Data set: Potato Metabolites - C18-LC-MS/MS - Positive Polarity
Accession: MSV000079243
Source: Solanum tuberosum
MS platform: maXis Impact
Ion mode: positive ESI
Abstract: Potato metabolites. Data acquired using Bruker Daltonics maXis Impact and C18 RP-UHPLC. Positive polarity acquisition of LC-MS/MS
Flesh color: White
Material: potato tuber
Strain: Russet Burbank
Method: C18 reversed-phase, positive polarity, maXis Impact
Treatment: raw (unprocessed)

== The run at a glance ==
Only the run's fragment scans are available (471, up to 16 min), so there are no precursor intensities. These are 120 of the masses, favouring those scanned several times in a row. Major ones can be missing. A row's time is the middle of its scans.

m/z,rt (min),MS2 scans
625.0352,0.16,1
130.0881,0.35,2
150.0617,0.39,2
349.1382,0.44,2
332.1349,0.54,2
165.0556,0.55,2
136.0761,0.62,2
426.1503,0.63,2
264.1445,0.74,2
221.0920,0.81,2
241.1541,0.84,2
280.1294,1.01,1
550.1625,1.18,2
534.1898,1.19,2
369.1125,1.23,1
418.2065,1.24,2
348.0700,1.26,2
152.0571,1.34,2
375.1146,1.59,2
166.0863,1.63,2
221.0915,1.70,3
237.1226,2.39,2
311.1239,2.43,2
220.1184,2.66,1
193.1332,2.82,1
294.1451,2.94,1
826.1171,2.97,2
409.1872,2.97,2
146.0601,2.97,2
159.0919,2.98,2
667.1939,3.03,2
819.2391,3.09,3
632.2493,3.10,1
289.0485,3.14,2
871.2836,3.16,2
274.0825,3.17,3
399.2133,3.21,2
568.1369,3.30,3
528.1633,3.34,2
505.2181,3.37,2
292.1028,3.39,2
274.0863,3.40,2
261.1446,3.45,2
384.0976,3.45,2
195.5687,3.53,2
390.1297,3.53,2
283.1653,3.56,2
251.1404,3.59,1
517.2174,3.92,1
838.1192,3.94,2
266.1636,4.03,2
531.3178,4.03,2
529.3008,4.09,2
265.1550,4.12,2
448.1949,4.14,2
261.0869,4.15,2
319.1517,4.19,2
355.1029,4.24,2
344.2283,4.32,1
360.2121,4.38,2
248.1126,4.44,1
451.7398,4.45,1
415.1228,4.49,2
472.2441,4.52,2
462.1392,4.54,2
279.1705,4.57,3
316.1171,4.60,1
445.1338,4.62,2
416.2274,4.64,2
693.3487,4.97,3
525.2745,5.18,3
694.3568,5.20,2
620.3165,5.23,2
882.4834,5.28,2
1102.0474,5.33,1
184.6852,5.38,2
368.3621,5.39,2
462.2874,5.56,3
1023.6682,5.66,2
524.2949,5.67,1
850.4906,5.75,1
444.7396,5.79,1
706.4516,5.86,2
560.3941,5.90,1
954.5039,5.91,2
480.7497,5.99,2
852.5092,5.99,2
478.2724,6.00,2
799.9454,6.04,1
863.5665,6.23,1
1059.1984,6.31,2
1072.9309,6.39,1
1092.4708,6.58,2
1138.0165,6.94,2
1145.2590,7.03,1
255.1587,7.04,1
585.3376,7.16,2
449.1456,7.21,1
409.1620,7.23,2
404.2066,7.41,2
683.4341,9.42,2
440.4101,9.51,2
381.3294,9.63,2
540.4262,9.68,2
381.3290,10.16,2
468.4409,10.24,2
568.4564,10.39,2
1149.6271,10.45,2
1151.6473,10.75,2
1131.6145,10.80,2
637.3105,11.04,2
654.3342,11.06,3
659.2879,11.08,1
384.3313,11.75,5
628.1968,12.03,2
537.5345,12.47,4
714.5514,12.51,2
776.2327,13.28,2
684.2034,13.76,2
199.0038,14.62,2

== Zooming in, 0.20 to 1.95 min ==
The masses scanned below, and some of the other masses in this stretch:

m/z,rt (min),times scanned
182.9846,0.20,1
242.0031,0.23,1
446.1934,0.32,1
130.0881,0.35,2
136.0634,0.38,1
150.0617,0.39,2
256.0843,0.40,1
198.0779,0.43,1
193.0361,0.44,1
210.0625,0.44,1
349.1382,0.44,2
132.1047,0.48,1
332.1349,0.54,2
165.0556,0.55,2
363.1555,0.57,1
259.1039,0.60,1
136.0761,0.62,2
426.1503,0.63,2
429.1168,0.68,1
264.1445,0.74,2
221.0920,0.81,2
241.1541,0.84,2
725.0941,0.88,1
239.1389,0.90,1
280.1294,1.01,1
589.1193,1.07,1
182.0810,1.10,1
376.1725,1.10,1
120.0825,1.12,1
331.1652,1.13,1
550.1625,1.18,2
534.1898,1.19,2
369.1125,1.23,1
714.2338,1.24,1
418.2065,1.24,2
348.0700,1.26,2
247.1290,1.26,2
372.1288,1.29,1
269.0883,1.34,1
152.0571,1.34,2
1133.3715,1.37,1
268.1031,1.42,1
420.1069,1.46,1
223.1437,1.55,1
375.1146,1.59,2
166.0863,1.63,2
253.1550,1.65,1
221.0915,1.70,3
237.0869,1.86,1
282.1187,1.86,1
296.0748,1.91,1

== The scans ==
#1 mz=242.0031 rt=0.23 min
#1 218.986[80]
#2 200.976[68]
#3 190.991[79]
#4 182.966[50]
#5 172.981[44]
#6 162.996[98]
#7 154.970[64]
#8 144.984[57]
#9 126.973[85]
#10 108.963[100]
Likely inorganic or metal-containing ion. Estimated probability 0.80.

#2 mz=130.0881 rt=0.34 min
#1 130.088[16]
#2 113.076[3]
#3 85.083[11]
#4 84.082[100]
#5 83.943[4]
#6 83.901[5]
Mass differences fit CH2O2 to 84.082. Low-mass fragments fit 84.082 C5H10N+.

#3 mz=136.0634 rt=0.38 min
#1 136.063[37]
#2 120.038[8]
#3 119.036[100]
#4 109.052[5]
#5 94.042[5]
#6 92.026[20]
Tentative composition C3H11N3OP+. May be an in-source fragment. Estimated probability 0.71.
Peaks:
  92.026 C2H7NOP+
  94.042 C2H9NOP+
  109.052 C2H10N2OP+
  119.036 C3H8N2OP+
  136.063 precursor

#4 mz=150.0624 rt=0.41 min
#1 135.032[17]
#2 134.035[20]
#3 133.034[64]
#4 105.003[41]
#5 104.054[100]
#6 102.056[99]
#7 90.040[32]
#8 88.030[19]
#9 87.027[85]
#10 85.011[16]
Not annotated.

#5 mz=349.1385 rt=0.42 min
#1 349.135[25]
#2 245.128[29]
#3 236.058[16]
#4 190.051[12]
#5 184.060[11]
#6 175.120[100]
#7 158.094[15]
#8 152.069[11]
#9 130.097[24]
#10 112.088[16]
Likely formula C12H20N4O8 ([M+H]+, ion C12H21N4O8+). Estimated probability 0.87. Class: Carboxylic acids and derivatives.
Peaks:
  112.088 C5H10N3+
  130.097 C5H12N3O+
  184.060 C8H10NO4+
  190.051 C10H8NO3+
  349.135 precursor
Structure candidates for C12H20N4O8 [M+H]+, most likely first:
  N=C(N)NCCCC(NC(=O)C(O)(CC(=O)O)CC(=O)O)C(=O)O, p=25%
  N2-(2-Carboxymethyl-2-hydroxysuccinoyl)arginine, COC(=O)C(O)(CC(=O)O)C(=O)NC(CCCNC(=N)N)C(=O)O, p=6%
  none of these, p=69%

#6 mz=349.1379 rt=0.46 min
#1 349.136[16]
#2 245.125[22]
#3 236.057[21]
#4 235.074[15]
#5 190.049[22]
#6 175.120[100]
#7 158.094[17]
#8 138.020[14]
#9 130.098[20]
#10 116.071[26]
Likely formula C12H20N4O8 ([M+H]+, ion C12H21N4O8+). Estimated probability 0.90. Class: Carboxylic acids and derivatives.
Peaks:
  116.071 C5H10NO2+
  130.098 C5H12N3O+
  138.020 C6H4NO3+
  175.120 C6H15N4O2+
  190.049 C10H8NO3+
  236.057 C11H10NO5+
  245.125 C9H17N4O4+
  349.136 precursor
Structure candidates for C12H20N4O8 [M+H]+, most likely first:
  N=C(N)NCCCC(NC(=O)C(O)(CC(=O)O)CC(=O)O)C(=O)O, p=26%
  N2-(2-Carboxymethyl-2-hydroxysuccinoyl)arginine, COC(=O)C(O)(CC(=O)O)C(=O)NC(CCCNC(=N)N)C(=O)O, p=6%
  none of these, p=68%

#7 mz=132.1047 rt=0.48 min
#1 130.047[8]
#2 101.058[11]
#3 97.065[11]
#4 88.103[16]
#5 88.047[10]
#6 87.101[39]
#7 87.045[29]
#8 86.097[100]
Low-mass fragments fit 87.045 C4H7O2+.

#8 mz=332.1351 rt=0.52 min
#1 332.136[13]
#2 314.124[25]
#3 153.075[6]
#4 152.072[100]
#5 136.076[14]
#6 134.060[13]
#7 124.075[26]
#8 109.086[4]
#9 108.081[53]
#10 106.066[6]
Tentatively Pyridoxine + O-Hex, Cc1ncc(COC2OC(CO)C(O)C(O)C2O)c(CO)c1O or a related isomer (C14H21NO8, [M+H]+). Estimated probability 0.66. Class: Pyridines and derivatives.
Peaks:
  106.066 C7H8N+
  108.081 C7H10N+
  124.075 C7H10NO+
  134.060 C8H8NO+
  136.076 C8H10NO+
  152.072 C8H10NO2+
  314.124 C14H20NO7+
  332.136 precursor
Structure candidates for C14H21NO8 [M+H]+, most likely first:
  Pyridoxine + O-Hex, Cc1ncc(COC2OC(CO)C(O)C(O)C2O)c(CO)c1O, p=24%
  Cc1ncc(COCC2OC(O)C(O)C(O)C2O)c(CO)c1O, p=6%
  Cc1ncc(COC2(CO)OC(CO)C(O)C2O)c(CO)c1O, p=4%
  none of these, p=66%

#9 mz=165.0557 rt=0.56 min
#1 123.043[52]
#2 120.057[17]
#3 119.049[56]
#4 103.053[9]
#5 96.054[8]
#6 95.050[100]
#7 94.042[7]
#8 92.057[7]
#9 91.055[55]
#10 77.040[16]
Composition C9H9O3+; not identified further. Estimated probability 1.00.
Peaks:
  77.040 C6H5+
  91.055 C7H7+
  95.050 C6H7O+
  103.053 C8H7+
  119.049 C8H7O+
  120.057 C8H8O+•
  123.043 C7H7O2+

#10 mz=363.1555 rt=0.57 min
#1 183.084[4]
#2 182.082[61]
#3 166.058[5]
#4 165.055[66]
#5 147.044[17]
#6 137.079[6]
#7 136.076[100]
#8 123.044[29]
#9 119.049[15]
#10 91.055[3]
Composition C18H23N2O6+; not identified further. Estimated probability 1.00. Class: Carboxylic acids and derivatives.
Peaks:
  119.049 C8H7O+
  123.044 C7H7O2+
  136.076 C8H10NO+
  147.044 C9H7O2+
  165.055 C9H9O3+
  182.082 C9H12NO3+

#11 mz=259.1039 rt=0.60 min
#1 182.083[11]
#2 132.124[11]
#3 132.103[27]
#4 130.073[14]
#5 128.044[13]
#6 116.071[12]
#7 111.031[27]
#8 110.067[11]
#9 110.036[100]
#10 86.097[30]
Tentatively Acadesine, NC(=O)c1ncn(C2OC(CO)C(O)C2O)c1N (C9H14N4O5, [M+H]+). Estimated probability 0.56.
Peaks:
  86.097 C5H12N+
  110.036 C4H4N3O+
  116.071 C5H10NO2+
Structure candidates for C9H14N4O5 [M+H]+, most likely first:
  Acadesine, NC(=O)c1ncn(C2OC(CO)C(O)C2O)c1N, p=56%
  none of these, p=44%

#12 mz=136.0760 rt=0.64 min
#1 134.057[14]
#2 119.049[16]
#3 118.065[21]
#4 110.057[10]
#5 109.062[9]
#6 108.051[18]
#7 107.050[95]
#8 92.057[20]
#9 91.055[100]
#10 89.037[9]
Composition C8H10NO+; not identified further. This scan alone may not settle the call. Estimated probability 0.98.
Peaks:
  91.055 C7H7+
  107.050 C7H7O+
  118.065 C8H8N+
  119.049 C8H7O+

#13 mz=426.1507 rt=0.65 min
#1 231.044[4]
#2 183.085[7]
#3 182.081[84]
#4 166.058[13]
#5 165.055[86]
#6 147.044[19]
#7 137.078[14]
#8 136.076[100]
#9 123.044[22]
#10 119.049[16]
Ranked ion formulas (unconfirmed): C18H24N3O9+ 0.25.

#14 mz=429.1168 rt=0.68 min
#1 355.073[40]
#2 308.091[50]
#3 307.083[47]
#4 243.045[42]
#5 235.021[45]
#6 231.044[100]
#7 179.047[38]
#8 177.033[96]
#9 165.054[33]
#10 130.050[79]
Low-mass fragments fit 130.050 C5H8NO3+.

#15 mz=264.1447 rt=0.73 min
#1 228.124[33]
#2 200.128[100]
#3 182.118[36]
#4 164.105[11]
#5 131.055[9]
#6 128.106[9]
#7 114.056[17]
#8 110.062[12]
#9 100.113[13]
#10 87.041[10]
Tentative composition C11H22NO6+. Estimated probability 0.75.
Peaks:
  100.113 C6H14N+
  114.056 C5H8NO2+
  128.106 C7H14NO+
  182.118 C10H16NO2+
  200.128 C10H18NO3+
  228.124 C11H18NO4+

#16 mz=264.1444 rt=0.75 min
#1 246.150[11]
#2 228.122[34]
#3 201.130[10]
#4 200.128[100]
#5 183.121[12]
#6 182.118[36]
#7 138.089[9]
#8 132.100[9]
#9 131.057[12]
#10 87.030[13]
Tentative composition C11H22NO6+. Estimated probability 0.80.
Peaks:
  182.118 C10H16NO2+
  200.128 C10H18NO3+
  228.122 C11H18NO4+

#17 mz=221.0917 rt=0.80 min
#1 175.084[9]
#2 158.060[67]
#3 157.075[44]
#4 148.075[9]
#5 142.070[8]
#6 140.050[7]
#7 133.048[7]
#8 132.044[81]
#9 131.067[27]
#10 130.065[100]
Likely formula C11H12N2O3 ([M+H]+, ion C11H13N2O3+). Estimated probability 0.95. Class: Indoles and derivatives.
Peaks:
  130.065 C9H8N+
  132.044 C8H6NO+
  140.050 C10H6N+
  148.075 C9H10NO+
  157.075 C10H9N2+
  158.060 C10H8NO+
Structure candidates for C11H12N2O3 [M+H]+, most likely first:
  Oxindolylalanine, NC(CC1C(=O)Nc2ccccc21)C(=O)O, p=39%
  2-amino-3-(3-hydroxyindol-3-yl)propanoic acid, NC(CC1(O)C=Nc2ccccc21)C(=O)O, p=5%
  2-(3-amino-2-oxo-3,4-dihydro-1H-quinolin-4-yl)acetic acid, NC1C(=O)Nc2ccccc2C1CC(=O)O, p=4%
  NC1CC2(O)C(O)c3ccccc3N2C1=O (in silico), p=3%
  none of these, p=49%

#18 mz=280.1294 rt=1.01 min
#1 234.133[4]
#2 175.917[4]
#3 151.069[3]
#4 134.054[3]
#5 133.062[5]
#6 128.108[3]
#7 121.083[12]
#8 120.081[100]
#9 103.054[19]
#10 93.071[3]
Likely formula C13H17N3O4 ([M+H]+, ion C13H18N3O4+). Estimated probability 0.79. Class: Carboxylic acids and derivatives.
Peaks:
  103.054 C8H7+
  120.081 C8H10N+
Structure candidates for C13H17N3O4 [M+H]+, most likely first:
  Phe-Asn, NC(=O)CC(NC(=O)C(N)Cc1ccccc1)C(=O)O, p=19%
  Phe-Gly-Gly, NC(Cc1ccccc1)C(=O)NCC(=O)NCC(=O)O, p=7%
  none of these, p=74%

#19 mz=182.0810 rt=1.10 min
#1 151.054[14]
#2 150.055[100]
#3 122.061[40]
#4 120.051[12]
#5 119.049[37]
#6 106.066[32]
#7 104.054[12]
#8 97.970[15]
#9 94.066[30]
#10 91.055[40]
Likely formula C9H11NO3 ([M+H]+, ion C9H12NO3+). Estimated probability 0.82.
Peaks:
  91.055 C7H7+
  94.066 C6H8N+
  106.066 C7H8N+
  119.049 C8H7O+
  122.061 C7H8NO+
  150.055 C8H8NO2+

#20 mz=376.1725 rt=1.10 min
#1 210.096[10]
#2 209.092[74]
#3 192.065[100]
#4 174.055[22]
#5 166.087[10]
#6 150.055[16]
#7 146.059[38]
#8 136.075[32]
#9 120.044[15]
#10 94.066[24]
Low-mass fragments fit 94.066 C6H8N+.

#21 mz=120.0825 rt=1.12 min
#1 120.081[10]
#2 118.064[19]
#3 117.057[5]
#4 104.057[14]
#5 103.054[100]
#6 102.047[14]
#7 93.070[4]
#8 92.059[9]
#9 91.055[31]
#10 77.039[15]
Composition C8H10N+; not identified further. Estimated probability 0.92.
Peaks:
  77.039 C6H5+
  91.055 C7H7+
  93.070 C7H9+
  102.047 C8H6+•
  103.054 C8H7+
  120.081 precursor

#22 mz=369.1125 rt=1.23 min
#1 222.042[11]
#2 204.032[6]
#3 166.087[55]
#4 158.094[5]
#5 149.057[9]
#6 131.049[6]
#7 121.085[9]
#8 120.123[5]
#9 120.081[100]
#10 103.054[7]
Low-mass fragments fit 120.081 C8H10N+, 103.054 C8H7+.

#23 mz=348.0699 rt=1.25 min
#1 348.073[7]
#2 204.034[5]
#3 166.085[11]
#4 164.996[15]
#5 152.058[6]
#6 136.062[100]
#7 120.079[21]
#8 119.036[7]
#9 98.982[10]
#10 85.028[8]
C10H14N5O7P, [M+H]+: 3'-AMP or an isomer (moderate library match). Nc1ncnc2c1ncn2C1OC(CO)C(OP(=O)(O)O)C1O. Class: Ribonucleoside 3'-phosphates.
Peaks:
  85.028 C4H5O2+
  119.036 C5H3N4+
  348.073 precursor

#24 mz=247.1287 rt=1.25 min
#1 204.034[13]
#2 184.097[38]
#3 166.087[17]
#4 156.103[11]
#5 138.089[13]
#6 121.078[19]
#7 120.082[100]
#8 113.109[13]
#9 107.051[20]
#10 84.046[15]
Tentative composition C10H19N2O5+. Estimated probability 0.67. Class: Carboxylic acids and derivatives.
Peaks:
  120.082 C8H10N+
  156.103 C8H14NO2+
  166.087 C9H12NO2+
  184.097 C9H14NO3+
Structure candidates for C10H18N2O5 [M+H]+, most likely first:
  gamma-glutamylvaline, CC(C)C(NC(=O)CCC(N)C(=O)O)C(=O)O, p=22%
  2-amino-5-[[(1S)-1-carboxybutyl]amino]-5-oxopentanoic acid, CCCC(NC(=O)CCC(N)C(=O)O)C(=O)O, p=12%
  none of these, p=66%

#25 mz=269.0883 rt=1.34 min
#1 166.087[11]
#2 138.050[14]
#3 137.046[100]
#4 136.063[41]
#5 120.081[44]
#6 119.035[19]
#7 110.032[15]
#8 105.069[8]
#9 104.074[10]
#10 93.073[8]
Tentatively Inosine, O=c1nc[nH]c2c1ncn2C1OC(CO)C(O)C1O (C10H12N4O5, [M+H]+). Estimated probability 0.66.
Peaks:
  105.069 C8H9+
  120.081 C8H10N+
  136.063 C7H8N2O+•
  137.046 C5H5N4O+
  166.087 C9H12NO2+
Structure candidates for C10H12N4O5 [M+H]+, most likely first:
  Inosine, O=c1nc[nH]c2c1ncn2C1OC(CO)C(O)C1O, p=66%
  Allopurinol riboside, OCC1OC(n2ncc3c(O)ncnc32)C(O)C1O, p=21%
  none of these, p=13%

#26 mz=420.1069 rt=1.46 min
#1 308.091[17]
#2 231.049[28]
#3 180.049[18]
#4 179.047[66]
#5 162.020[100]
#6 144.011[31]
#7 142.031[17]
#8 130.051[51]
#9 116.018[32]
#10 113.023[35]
Tentative composition C15H22N3O9S+. Estimated probability 0.55. Class: Carboxylic acids and derivatives.
Peaks:
  113.023 C5H5O3+
  130.051 C8H6N2+•
  144.011 C5H6NO2S+
  179.047 C5H11N2O3S+
  308.091 C10H18N3O6S+

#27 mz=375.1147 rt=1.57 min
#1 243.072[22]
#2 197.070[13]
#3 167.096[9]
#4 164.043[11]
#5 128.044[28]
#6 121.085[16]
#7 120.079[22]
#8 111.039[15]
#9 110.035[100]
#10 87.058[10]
Likely formula C13H18N4O9 ([M+H]+, ion C13H19N4O9+). Estimated probability 0.74.
Peaks:
  110.035 C4H4N3O+
  197.070 C12H9N2O+
Structure candidates for C13H18N4O9 [M+H]+, most likely first:
  Nc1c(C(=O)NC(CC(=O)O)C(=O)O)ncn1C1OC(CO)C(O)C1O, p=43%
  NC(CC(=O)O)C(=O)OCC1OC(n2ccc(NO)nc2=O)C(O)C1O, p=6%
  none of these, p=51%

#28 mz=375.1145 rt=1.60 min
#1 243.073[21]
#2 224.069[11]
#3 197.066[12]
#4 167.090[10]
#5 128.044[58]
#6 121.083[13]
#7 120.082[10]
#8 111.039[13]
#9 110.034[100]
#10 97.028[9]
Likely formula C13H18N4O9 ([M+H]+, ion C13H19N4O9+). Estimated probability 0.74.
Peaks:
  97.028 C5H5O2+
  110.034 C4H4N3O+
  120.082 C8H10N+
  243.073 C8H11N4O5+
Structure candidates for C13H18N4O9 [M+H]+, most likely first:
  Nc1c(C(=O)NC(CC(=O)O)C(=O)O)ncn1C1OC(CO)C(O)C1O, p=43%
  NC(CC(=O)O)C(=O)OCC1OC(n2ccc(NO)nc2=O)C(O)C1O, p=5%
  none of these, p=52%

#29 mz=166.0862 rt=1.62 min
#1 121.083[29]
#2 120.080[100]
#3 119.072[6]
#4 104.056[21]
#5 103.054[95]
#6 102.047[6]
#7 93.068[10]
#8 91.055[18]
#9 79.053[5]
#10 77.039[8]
Tentatively Phenylalanine, NC(Cc1ccccc1)C(=O)O (C9H11NO2, [M+H]+). Estimated probability 0.66.
Peaks:
  77.039 C6H5+
  91.055 C7H7+
  103.054 C8H7+
  120.080 C8H10N+
Structure candidates for C9H11NO2 [M+H]+, most likely first:
  Phenylalanine, NC(Cc1ccccc1)C(=O)O, p=66%
  none of these, p=34%

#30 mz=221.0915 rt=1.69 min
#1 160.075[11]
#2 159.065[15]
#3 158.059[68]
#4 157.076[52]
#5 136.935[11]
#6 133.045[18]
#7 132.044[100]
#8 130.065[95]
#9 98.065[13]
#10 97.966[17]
Likely formula C11H12N2O3 ([M+H]+, ion C11H13N2O3+). Estimated probability 0.80.
Peaks:
  130.065 C9H8N+
  132.044 C8H6NO+
  157.076 C10H9N2+
  158.059 C10H8NO+
  160.075 C10H10NO+

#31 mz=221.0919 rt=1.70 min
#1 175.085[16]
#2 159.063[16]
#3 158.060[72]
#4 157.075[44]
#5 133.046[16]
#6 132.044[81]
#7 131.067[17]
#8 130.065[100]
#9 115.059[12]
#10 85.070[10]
Tentatively Oxindolylalanine, NC(CC1C(=O)Nc2ccccc21)C(=O)O (C11H12N2O3, [M+H]+). Estimated probability 0.52.
Peaks:
  130.065 C9H8N+
  132.044 C8H6NO+
  157.075 C10H9N2+
  158.060 C10H8NO+
Structure candidates for C11H12N2O3 [M+H]+, most likely first:
  Oxindolylalanine, NC(CC1C(=O)Nc2ccccc21)C(=O)O, p=52%
  2-amino-3-(3-hydroxyindol-3-yl)propanoic acid, NC(CC1(O)C=Nc2ccccc21)C(=O)O, p=3%
  NC1CC2(O)C(O)c3ccccc3N2C1=O (in silico), p=3%
  none of these, p=42%

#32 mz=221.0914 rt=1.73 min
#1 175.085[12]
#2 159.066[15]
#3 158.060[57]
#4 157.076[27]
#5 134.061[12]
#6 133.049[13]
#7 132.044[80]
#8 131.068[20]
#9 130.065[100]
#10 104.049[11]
Likely formula C11H12N2O3 ([M+H]+, ion C11H13N2O3+). Estimated probability 0.95. Class: Indoles and derivatives.
Peaks:
  104.049 C7H6N+
  130.065 C9H8N+
  132.044 C8H6NO+
  134.061 C8H8NO+
  157.076 C10H9N2+
  158.060 C10H8NO+
Structure candidates for C11H12N2O3 [M+H]+, most likely first:
  Oxindolylalanine, NC(CC1C(=O)Nc2ccccc21)C(=O)O, p=39%
  2-amino-3-(3-hydroxyindol-3-yl)propanoic acid, NC(CC1(O)C=Nc2ccccc21)C(=O)O, p=5%
  2-(3-amino-2-oxo-3,4-dihydro-1H-quinolin-4-yl)acetic acid, NC1C(=O)Nc2ccccc2C1CC(=O)O, p=4%
  NC1CC2(O)C(O)c3ccccc3N2C1=O (in silico), p=3%
  none of these, p=49%

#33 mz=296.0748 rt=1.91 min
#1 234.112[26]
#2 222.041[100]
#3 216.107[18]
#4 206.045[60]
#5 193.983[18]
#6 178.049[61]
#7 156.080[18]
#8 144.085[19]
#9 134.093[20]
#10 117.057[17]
Mass differences fit HPO3 to 216.107. Ranked ion formulas (unconfirmed): C11H15NNaO7+ 0.12.

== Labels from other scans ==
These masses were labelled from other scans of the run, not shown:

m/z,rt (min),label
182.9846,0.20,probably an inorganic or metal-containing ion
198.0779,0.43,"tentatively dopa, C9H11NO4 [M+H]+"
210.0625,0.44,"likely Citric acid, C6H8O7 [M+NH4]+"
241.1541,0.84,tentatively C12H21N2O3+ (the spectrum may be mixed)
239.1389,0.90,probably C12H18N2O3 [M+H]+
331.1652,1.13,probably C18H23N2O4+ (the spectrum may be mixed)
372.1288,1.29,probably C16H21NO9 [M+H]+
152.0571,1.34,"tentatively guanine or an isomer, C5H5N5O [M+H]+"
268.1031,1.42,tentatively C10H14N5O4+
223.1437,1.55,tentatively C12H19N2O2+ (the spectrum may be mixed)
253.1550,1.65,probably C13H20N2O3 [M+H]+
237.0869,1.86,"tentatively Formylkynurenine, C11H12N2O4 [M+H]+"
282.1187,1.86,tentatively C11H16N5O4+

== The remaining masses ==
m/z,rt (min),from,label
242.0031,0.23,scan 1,probably an inorganic or metal-containing ion
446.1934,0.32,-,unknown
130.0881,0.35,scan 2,unknown
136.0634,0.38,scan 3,tentatively C3H11N3OP+
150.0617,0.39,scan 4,unknown
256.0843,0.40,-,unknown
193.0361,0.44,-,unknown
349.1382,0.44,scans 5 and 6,probably C12H20N4O8 [M+H]+
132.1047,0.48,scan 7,unknown
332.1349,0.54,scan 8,"tentatively Pyridoxine + O-Hex or an isomer, C14H21NO8 [M+H]+"
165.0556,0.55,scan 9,C9H9O3+
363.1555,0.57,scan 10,C18H23N2O6+
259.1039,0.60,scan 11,"tentatively Acadesine, C9H14N4O5 [M+H]+"
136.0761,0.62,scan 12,probably C8H10NO+
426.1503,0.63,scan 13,unknown
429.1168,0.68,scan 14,unknown
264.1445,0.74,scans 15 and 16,tentatively C11H22NO6+
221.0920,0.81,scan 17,probably C11H12N2O3 [M+H]+
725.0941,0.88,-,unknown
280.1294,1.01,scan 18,probably C13H17N3O4 [M+H]+
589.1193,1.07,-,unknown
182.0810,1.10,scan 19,probably C9H11NO3 [M+H]+
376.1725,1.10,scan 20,unknown
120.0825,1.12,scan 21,C8H10N+
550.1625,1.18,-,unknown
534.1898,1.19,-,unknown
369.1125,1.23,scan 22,unknown
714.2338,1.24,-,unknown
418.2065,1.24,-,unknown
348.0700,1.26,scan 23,"tentatively 3'-AMP or an isomer, C10H14N5O7P [M+H]+"
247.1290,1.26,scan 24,tentatively C10H19N2O5+
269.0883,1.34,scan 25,"tentatively Inosine, C10H12N4O5 [M+H]+"
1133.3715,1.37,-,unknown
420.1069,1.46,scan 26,tentatively C15H22N3O9S+
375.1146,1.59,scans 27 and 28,probably C13H18N4O9 [M+H]+
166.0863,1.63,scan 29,"tentatively Phenylalanine, C9H11NO2 [M+H]+"
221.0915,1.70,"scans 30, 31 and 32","tentatively Oxindolylalanine, C11H12N2O3 [M+H]+"
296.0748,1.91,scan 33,unknown